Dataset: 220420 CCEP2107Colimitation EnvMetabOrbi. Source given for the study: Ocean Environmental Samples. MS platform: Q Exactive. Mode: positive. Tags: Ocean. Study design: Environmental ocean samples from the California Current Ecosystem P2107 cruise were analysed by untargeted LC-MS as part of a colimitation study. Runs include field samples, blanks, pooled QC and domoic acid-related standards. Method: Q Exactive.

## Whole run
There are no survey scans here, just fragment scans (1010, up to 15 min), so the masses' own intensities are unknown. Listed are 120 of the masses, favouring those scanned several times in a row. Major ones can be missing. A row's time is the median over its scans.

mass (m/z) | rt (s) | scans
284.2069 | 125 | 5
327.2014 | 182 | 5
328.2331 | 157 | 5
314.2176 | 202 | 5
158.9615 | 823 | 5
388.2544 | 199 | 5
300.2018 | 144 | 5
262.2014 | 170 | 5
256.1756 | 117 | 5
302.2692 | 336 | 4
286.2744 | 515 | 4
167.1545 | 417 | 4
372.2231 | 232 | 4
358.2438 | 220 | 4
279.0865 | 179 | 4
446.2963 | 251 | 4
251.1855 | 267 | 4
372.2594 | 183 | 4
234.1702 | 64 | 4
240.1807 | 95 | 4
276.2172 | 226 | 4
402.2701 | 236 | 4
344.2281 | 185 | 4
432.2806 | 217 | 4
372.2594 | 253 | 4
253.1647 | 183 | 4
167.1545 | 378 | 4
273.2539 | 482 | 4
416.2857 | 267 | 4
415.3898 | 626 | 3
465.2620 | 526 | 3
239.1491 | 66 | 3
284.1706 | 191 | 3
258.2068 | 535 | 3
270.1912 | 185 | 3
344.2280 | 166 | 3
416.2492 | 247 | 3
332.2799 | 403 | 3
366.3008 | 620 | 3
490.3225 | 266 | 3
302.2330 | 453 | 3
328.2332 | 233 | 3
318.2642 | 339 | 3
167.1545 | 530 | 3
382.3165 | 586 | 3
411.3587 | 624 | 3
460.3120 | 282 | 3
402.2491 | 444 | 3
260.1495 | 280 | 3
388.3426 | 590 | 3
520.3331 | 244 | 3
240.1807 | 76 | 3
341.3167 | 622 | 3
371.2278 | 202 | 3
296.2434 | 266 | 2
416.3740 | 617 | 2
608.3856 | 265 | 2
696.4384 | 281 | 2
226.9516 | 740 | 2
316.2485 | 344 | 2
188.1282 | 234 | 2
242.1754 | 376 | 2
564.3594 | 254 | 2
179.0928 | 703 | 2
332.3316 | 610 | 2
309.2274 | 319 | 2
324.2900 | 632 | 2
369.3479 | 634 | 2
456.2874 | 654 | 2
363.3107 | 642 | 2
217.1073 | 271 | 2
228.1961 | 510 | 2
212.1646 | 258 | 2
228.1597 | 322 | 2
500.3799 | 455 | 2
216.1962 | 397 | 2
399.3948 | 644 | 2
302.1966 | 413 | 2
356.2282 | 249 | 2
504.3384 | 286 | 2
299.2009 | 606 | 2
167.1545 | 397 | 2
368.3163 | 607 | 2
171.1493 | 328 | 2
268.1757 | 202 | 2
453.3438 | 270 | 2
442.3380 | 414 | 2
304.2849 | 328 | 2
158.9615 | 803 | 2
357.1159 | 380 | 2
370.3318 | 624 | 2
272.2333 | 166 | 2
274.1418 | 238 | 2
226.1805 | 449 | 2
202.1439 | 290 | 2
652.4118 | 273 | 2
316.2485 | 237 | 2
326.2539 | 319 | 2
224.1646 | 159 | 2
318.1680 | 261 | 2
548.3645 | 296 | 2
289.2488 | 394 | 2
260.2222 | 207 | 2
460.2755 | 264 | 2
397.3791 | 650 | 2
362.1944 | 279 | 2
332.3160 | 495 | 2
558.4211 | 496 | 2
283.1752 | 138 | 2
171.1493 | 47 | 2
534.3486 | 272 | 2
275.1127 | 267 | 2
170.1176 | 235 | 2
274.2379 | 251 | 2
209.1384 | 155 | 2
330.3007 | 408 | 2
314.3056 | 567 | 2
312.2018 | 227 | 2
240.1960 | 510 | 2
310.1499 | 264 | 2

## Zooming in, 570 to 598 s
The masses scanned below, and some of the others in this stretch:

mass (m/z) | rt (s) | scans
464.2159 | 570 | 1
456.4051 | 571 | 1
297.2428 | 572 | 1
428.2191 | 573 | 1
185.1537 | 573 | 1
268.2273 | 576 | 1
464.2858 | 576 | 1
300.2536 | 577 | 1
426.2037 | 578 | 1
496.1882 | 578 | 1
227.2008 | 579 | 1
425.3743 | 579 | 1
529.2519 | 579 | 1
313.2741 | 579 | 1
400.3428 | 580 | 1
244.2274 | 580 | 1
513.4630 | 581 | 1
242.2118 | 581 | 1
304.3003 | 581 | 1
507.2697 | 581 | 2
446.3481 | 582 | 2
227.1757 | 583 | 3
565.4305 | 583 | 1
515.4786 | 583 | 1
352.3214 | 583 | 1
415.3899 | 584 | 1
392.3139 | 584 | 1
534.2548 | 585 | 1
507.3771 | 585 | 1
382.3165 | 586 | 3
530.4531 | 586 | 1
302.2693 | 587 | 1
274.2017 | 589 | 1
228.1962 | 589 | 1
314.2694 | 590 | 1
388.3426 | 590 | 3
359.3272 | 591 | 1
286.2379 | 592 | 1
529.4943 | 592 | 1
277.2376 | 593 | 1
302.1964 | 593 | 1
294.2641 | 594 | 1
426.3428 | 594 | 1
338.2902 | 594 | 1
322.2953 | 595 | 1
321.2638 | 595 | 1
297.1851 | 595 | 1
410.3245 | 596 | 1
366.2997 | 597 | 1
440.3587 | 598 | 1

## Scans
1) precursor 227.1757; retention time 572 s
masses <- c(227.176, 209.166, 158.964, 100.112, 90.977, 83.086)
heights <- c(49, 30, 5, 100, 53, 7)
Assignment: Tentatively 1,8-diazacyclotetradecane-2,7-dione, O=C1CCCCC(=O)NCCCCCCN1 (C12H22N2O2, [M+H]+). Estimated probability 0.65.
Fragment ions: 83.086: C6H11+ loss of C6H12N2O2; 100.112: C6H14N+ loss of C6H9NO2; 209.166: C12H21N2O+ loss of H2O; 227.176: C12H23N2O2+ precursor
Candidates for C12H22N2O2 [M+H]+, with the chance of each: 65% 1,8-diazacyclotetradecane-2,7-dione, O=C1CCCCC(=O)NCCCCCCN1; 35% not listed

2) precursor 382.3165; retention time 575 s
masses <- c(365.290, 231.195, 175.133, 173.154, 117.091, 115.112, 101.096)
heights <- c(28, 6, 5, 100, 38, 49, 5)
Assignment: C19H44NO6+; most likely C19H40O6 as [M+NH4]+. No structure assigned. Estimated probability 0.98.
Fragment ions: 101.096: C6H13O+; 115.112: C7H15O+; 117.091: C6H13O2+; 173.154: C10H21O2+; 175.133: C9H19O3+; 365.290: C19H41O6+ loss of NH3
Candidates for C19H40O6 [M+NH4]+, with the chance of each: 47% 5,8,11,14-tetramethyl-4,7,10,13,16-pentaoxaicosan-2-ol, CCCCOCC(C)OCC(C)OCC(C)OCC(C)OCC(C)O; 11% CCCCOC(C)COC(C)COC(C)COC(C)COC(C)CO; 9% CC(C)COC(C)COC(C)COC(C)COC(C)COC(C)CO; 33% not listed

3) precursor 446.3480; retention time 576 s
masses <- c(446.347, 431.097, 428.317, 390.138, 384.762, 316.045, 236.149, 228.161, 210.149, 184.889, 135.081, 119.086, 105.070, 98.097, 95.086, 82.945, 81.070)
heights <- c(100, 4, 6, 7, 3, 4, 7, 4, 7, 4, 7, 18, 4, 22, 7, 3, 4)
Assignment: Tentative composition C24H48NO6+. Estimated probability 0.68.
Fragment ions: 81.070: C6H9+; 95.086: C7H11+; 98.097: C6H12N+; 105.070: C8H9+; 119.086: C9H11+; 135.081: C9H11O+; 210.149: C12H20NO2+; 236.149: C10H22NO5+; 446.347: C24H48NO6+ precursor

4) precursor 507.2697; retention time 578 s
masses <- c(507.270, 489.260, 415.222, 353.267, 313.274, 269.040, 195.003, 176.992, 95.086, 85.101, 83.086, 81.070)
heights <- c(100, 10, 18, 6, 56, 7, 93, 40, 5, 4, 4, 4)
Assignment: [M+Na]+ of LPG 16:0, C22H45O9P. Estimated probability 0.93.
Fragment ions: 81.070: C6H9+; 83.086: C6H11+; 85.101: C6H13+; 95.086: C7H11+; 176.992: C3H7NaO5P+; 195.003: C3H9NaO6P+; 269.040: C6H15NaO8P+; 313.274: C19H37O3+ loss of C3H8NaO6P; 353.267: C19H38NaO4+ loss of C3H7O5P; 415.222: C19H37NaO6P+ loss of C3H8O3; 489.260: C22H43NaO8P+ loss of H2O; 507.270: C22H45NaO9P+ precursor

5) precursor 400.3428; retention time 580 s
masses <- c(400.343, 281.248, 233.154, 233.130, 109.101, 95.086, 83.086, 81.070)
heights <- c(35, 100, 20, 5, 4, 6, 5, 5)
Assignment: Ion formula C23H46NO4+; adduct and structure open. Estimated probability 0.91.
Fragment ions: 81.070: C6H9+; 83.086: C6H11+; 95.086: C7H11+; 109.101: C8H13+; 281.248: C18H33O2+ loss of C5H13NO2; 400.343: C23H46NO4+ precursor

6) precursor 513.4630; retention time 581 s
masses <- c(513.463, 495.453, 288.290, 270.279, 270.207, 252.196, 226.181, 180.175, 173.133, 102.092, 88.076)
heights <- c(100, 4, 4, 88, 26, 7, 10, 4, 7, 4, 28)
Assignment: C30H61N2O4+; most likely C30H60N2O4 as [M+H]+. No structure assigned. Estimated probability 0.84. Class: Fatty Acyls.
Fragment ions: 88.076: C4H10NO+; 102.092: C5H12NO+; 173.133: C13H17+; 180.175: C12H22N+; 226.181: C13H24NO2+; 252.196: C15H26NO2+; 270.207: C15H28NO3+; 270.279: C17H36NO+; 288.290: C17H38NO2+; 495.453: C30H59N2O3+ loss of H2O; 513.463: C30H61N2O4+ precursor

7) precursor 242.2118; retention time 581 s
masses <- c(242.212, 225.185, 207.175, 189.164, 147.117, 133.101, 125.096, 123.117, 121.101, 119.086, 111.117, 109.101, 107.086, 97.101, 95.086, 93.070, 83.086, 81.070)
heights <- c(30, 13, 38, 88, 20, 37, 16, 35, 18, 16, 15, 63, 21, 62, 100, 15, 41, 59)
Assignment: Ion formula C14H28NO2+; adduct and structure open. Estimated probability 1.00.
Fragment ions: 81.070: C6H9+ loss of C8H19NO2; 83.086: C6H11+ loss of C8H17NO2; 93.070: C7H9+; 95.086: C7H11+ loss of C7H17NO2; 97.101: C7H13+ loss of C7H15NO2; 107.086: C8H11+; 109.101: C8H13+ loss of C6H15NO2; 111.117: C8H15+ loss of C6H13NO2; 119.086: C9H11+; 121.101: C9H13+; 123.117: C9H15+ loss of C5H13NO2; 125.096: C8H13O+ loss of C6H15NO; 133.101: C10H13+; 147.117: C11H15+; 189.164: C14H21+ loss of 2 H2O + NH3; 207.175: C14H23O+ loss of H2O + NH3; 225.185: C14H25O2+ loss of NH3; 242.212: C14H28NO2+ precursor

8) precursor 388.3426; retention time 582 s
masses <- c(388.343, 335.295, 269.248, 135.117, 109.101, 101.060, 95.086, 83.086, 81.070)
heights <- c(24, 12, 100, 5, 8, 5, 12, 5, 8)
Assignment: Tentative composition C22H46NO4+. Estimated probability 0.58.
Fragment ions: 81.070: C6H9+; 83.086: C6H11+; 95.086: C7H11+; 101.060: C5H9O2+; 109.101: C8H13+; 135.117: C10H15+; 269.248: C17H33O2+ loss of C5H13NO2; 335.295: C22H39O2+ loss of 2 H2O + NH3; 388.343: C22H46NO4+ precursor

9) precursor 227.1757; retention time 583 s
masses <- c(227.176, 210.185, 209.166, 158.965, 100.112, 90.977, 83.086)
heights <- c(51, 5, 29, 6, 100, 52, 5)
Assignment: Tentatively 1,8-diazacyclotetradecane-2,7-dione, O=C1CCCCC(=O)NCCCCCCN1 (C12H22N2O2, [M+H]+). A better scan would help confirm this. Estimated probability 0.59.
Fragment ions: 83.086: C6H11+ loss of C6H12N2O2; 100.112: C6H14N+ loss of C6H9NO2; 209.166: C12H21N2O+ loss of H2O; 227.176: C12H23N2O2+ precursor
Candidates for C12H22N2O2 [M+H]+, with the chance of each: 59% 1,8-diazacyclotetradecane-2,7-dione, O=C1CCCCC(=O)NCCCCCCN1; 41% not listed

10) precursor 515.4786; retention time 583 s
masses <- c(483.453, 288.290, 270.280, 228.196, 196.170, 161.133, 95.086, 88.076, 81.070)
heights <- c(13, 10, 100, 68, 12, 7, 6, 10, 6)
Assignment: Tentative composition C30H63N2O4+. Estimated probability 0.84.
Fragment ions: 81.070: C6H9+; 88.076: C4H10NO+; 95.086: C7H11+; 161.133: C12H17+; 196.170: C12H22NO+; 228.196: C13H26NO2+; 270.280: C17H36NO+; 288.290: C17H38NO2+; 483.453: C29H59N2O3+ loss of CH4O

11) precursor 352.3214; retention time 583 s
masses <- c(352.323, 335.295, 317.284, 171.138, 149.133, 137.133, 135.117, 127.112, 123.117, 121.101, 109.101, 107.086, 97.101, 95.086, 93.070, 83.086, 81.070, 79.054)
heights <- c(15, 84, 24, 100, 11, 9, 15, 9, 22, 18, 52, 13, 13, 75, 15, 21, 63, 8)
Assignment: Ion formula C22H42NO2+; adduct and structure open. Estimated probability 1.00.
Fragment ions: 79.054: C6H7+; 81.070: C6H9+; 83.086: C6H11+; 93.070: C7H9+; 95.086: C7H11+; 97.101: C7H13+; 107.086: C8H11+; 109.101: C8H13+; 121.101: C9H13+; 123.117: C9H15+; 127.112: C8H15O+; 135.117: C10H15+; 137.133: C10H17+; 149.133: C11H17+; 171.138: C10H19O2+ loss of C12H23N; 317.284: C22H37O+ loss of H2O + NH3; 335.295: C22H39O2+ loss of NH3; 352.323: C22H42NO2+ precursor

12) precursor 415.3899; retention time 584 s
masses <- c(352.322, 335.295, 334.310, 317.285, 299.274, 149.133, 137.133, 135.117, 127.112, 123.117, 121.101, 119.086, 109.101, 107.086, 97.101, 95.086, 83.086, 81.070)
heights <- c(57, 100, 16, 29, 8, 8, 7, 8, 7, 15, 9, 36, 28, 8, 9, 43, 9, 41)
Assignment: Fragments with one fitting formula: 149.133 C11H17+, 137.133 C10H17+, 135.117 C10H15+, 127.112 C8H15O+, 123.117 C9H15+, 121.101 C9H13+, 119.086 C9H11+, 109.101 C8H13+, 107.086 C8H11+, 97.101 C7H13+, 95.086 C7H11+, 83.086 C6H11+, 81.070 C6H9+. Candidate ion formulas, none certain: C24H51N2O3+ 0.44.

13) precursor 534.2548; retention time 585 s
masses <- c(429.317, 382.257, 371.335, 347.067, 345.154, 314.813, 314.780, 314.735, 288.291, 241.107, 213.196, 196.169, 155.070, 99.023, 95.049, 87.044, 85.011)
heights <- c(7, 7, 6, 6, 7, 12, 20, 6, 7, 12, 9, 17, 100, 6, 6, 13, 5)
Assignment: Tentative composition C24H40NO12+. Estimated probability 0.64.
Fragment ions: 87.044: C4H7O2+; 95.049: C6H7O+; 155.070: C8H11O3+; 196.169: C12H22NO+; 241.107: C12H17O5+; 345.154: C16H25O8+ loss of C8H15NO4

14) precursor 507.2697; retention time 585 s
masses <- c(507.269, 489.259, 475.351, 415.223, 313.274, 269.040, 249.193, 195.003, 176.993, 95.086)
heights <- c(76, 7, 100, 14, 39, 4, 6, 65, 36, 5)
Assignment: Ion formula C22H45NaO9P+; adduct and structure open. Estimated probability 1.00. Class: Glycerophospholipids.
Fragment ions: 95.086: C7H11+; 176.993: C3H7NaO5P+; 195.003: C3H9NaO6P+; 313.274: C19H37O3+ loss of C3H8NaO6P; 415.223: C19H37NaO6P+ loss of C3H8O3; 489.259: C22H43NaO8P+ loss of H2O; 507.269: C22H45NaO9P+ precursor

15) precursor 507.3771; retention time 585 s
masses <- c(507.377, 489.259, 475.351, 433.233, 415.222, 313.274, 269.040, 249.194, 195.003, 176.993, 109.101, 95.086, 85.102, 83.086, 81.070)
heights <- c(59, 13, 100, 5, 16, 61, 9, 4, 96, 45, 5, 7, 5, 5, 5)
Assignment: Precursor loses CH4O to 475.351. Fragments with one fitting formula: 95.086 C7H11+.

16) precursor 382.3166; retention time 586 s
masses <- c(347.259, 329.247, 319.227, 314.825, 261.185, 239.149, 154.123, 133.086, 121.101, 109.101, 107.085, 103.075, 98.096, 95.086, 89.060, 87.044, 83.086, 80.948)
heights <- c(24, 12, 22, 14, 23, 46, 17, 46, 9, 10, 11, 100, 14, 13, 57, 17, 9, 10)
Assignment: C19H44NO6+; most likely C19H40O6 as [M+NH4]+. No structure assigned. Estimated probability 0.96.
Fragment ions: 83.086: C6H11+; 87.044: C4H7O2+; 89.060: C4H9O2+; 95.086: C7H11+; 103.075: C5H11O2+; 107.085: C8H11+; 109.101: C8H13+; 121.101: C9H13+; 133.086: C6H13O3+; 154.123: C9H16NO+; 239.149: C10H23O6+ loss of C9H21N

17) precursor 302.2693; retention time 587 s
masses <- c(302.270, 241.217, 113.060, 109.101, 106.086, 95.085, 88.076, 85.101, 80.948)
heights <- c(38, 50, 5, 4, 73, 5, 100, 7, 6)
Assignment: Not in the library, but it fragments like Lauryl diethanolamide (CCCCCCCCCCCC(=O)N(CCO)CCO) offset by +14.0157 = +CH2. That gives C17H35NO3 ([M+H]+). Likely change: one more CH2 (methylated form or homolog). The scaffold is a hypothesis.
Fragment ions: 85.101: C6H13+; 88.076: C4H10NO+; 95.085: C7H11+; 106.086: C4H12NO2+ loss of C13H24O; 109.101: C8H13+; 241.217: C15H29O2+ loss of C2H7NO; 302.270: C17H36NO3+ precursor

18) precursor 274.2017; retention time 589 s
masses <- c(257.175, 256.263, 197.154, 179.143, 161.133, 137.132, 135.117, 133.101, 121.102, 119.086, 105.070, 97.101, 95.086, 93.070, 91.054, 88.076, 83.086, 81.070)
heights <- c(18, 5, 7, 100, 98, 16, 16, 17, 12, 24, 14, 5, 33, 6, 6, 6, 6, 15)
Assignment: Ion formula C14H28NO4+; adduct and structure open. Estimated probability 1.00.
Fragment ions: 81.070: C6H9+ loss of C8H19NO4; 83.086: C6H11+ loss of C8H17NO4; 91.054: C7H7+; 93.070: C7H9+; 95.086: C7H11+ loss of C7H17NO4; 97.101: C7H13+ loss of C7H15NO4; 105.070: C8H9+; 119.086: C9H11+; 121.102: C9H13+; 133.101: C10H13+; 135.117: C10H15+; 137.132: C10H17+ loss of C4H11NO4; 161.133: C12H17+; 179.143: C12H19O+; 197.154: C12H21O2+ loss of C2H7NO2; 257.175: C14H25O4+ loss of NH3

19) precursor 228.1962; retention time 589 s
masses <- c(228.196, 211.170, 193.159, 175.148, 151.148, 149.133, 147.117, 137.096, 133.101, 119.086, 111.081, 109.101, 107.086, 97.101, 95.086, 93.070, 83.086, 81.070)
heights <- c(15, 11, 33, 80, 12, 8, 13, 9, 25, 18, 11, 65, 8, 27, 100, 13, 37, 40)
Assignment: Ion formula C13H26NO2+; adduct and structure open. Estimated probability 1.00.
Fragment ions: 81.070: C6H9+ loss of C7H17NO2; 83.086: C6H11+ loss of C7H15NO2; 93.070: C7H9+; 95.086: C7H11+ loss of C6H15NO2; 97.101: C7H13+ loss of C6H13NO2; 107.086: C8H11+; 109.101: C8H13+ loss of C5H13NO2; 111.081: C7H11O+ loss of C6H15NO; 119.086: C9H11+; 133.101: C10H13+; 147.117: C11H15+; 149.133: C11H17+; 151.148: C11H19+ loss of C2H7NO2; 175.148: C13H19+ loss of 2 H2O + NH3; 193.159: C13H21O+ loss of H2O + NH3; 211.170: C13H23O2+ loss of NH3; 228.196: C13H26NO2+ precursor

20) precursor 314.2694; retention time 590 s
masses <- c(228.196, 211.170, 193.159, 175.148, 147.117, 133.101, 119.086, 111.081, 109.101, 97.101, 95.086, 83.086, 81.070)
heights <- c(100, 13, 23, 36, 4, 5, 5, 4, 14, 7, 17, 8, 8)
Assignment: Ion formula C18H36NO3+; adduct and structure open. A better scan would help confirm this. Estimated probability 0.92.
Fragment ions: 81.070: C6H9+; 83.086: C6H11+; 95.086: C7H11+; 97.101: C7H13+; 109.101: C8H13+; 111.081: C7H11O+; 119.086: C9H11+; 133.101: C10H13+; 147.117: C11H15+; 211.170: C13H23O2+ loss of C5H13NO; 228.196: C13H26NO2+ loss of C5H10O

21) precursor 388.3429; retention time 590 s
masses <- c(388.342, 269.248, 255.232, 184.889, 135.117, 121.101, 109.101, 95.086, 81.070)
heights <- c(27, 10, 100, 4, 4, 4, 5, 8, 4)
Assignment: Tentative composition C22H46NO4+. A better scan would help confirm this. Estimated probability 0.74.
Fragment ions: 81.070: C6H9+; 95.086: C7H11+; 109.101: C8H13+; 121.101: C9H13+; 135.117: C10H15+; 255.232: C16H31O2+ loss of C6H15NO2; 269.248: C17H33O2+ loss of C5H13NO2; 388.342: C22H46NO4+ precursor

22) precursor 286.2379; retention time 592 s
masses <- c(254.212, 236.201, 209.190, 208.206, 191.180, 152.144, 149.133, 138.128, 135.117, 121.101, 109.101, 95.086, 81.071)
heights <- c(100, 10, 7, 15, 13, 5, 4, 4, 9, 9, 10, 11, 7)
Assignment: Ion formula C16H32NO3+; adduct and structure open. Estimated probability 1.00.
Fragment ions: 95.086: C7H11+ loss of C9H21NO3; 109.101: C8H13+ loss of C8H19NO3; 121.101: C9H13+; 135.117: C10H15+; 138.128: C9H16N+ loss of C7H16O3; 149.133: C11H17+; 152.144: C10H18N+ loss of C6H14O3; 191.180: C14H23+; 208.206: C14H26N+ loss of C2H6O3; 209.190: C14H25O+ loss of C2H7NO2; 236.201: C15H26NO+; 254.212: C15H28NO2+ loss of CH4O

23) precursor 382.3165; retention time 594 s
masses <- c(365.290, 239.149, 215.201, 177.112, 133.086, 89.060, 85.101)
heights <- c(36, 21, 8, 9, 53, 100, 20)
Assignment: C19H44NO6+; most likely C19H40O6 as [M+NH4]+. No structure assigned. Estimated probability 1.00.
Fragment ions: 85.101: C6H13+; 89.060: C4H9O2+; 133.086: C6H13O3+; 177.112: C8H17O4+; 239.149: C10H23O6+ loss of C9H21N; 365.290: C19H41O6+ loss of NH3

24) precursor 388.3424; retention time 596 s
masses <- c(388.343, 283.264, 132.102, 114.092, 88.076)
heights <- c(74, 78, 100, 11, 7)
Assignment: Ion formula C22H46NO4+; adduct and structure open. Estimated probability 1.00.
Fragment ions: 88.076: C4H10NO+; 114.092: C6H12NO+; 132.102: C6H14NO2+; 283.264: C18H35O2+ loss of C4H11NO2; 388.343: C22H46NO4+ precursor

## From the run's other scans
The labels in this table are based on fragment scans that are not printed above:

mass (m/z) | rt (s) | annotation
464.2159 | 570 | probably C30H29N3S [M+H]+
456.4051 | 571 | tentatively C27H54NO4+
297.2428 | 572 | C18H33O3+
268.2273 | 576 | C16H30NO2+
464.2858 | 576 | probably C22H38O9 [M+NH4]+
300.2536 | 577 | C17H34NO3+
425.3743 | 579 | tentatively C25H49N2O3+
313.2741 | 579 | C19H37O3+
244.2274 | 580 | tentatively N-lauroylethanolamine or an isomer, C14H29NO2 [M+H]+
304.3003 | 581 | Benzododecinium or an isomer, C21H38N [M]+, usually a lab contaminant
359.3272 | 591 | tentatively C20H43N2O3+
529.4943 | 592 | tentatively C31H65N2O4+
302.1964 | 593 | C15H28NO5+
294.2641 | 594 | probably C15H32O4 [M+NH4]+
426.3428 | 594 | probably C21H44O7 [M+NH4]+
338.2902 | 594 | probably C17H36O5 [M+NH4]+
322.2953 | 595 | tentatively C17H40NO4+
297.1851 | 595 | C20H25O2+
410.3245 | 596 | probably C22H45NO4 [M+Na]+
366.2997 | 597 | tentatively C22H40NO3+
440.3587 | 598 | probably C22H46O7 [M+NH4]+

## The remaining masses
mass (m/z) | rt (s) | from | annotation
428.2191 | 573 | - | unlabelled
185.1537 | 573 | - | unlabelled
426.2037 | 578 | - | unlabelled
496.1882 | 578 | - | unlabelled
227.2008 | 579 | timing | probably [M+H-NH3]+ of the molecule that gives 244.2274 (tentatively N-lauroylethanolamine or an isomer)
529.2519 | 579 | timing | probably [M+2Na-H]+ of the molecule that gives 507.2697 (LPG 16:0)
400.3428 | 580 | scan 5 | C23H46NO4+
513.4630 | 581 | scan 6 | probably C30H60N2O4 [M+H]+
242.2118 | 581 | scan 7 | C14H28NO2+
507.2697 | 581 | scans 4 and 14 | LPG 16:0, C22H45O9P [M+Na]+
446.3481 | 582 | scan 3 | tentatively C24H48NO6+
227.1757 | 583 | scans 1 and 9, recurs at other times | tentatively 1,8-diazacyclotetradecane-2,7-dione, C12H22N2O2 [M+H]+, usually a lab contaminant (perhaps background, or a peak's tail)
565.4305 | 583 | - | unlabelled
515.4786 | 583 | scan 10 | tentatively C30H63N2O4+
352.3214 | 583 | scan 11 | C22H42NO2+
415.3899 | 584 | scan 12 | unlabelled
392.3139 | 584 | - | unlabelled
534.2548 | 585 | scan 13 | tentatively C24H40NO12+
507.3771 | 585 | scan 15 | unlabelled
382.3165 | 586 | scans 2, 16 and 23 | probably C19H40O6 [M+NH4]+
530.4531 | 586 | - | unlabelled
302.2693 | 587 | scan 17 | probably C17H35NO3 [M+H]+
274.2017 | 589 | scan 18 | C14H28NO4+
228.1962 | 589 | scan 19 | C13H26NO2+
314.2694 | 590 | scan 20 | probably C18H36NO3+
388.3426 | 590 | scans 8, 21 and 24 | tentatively C22H46NO4+
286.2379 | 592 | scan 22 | C16H32NO3+
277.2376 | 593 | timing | probably [M+H]+ of the molecule that gives 294.2641 (C15H32O4)
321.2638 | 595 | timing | probably [M+H]+ of the molecule that gives 338.2902 (C17H36O5)

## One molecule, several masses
- At 580 s, 2 masses probably come from one molecule, tentatively N-lauroylethanolamine or an isomer (C14H29NO2): 244.2274 [M+H]+ and 227.2008 [M+H-NH3]+.
- At 581 s, 2 masses probably come from one molecule, LPG 16:0 (C22H45O9P): 507.2697 [M+Na]+ and 529.2519 [M+2Na-H]+.
- At 594 s, 2 masses probably come from one molecule, C15H32O4: 294.2641 [M+NH4]+ and 277.2376 [M+H]+.
- At 594 s, 2 masses probably come from one molecule, C17H36O5: 338.2902 [M+NH4]+ and 321.2638 [M+H]+.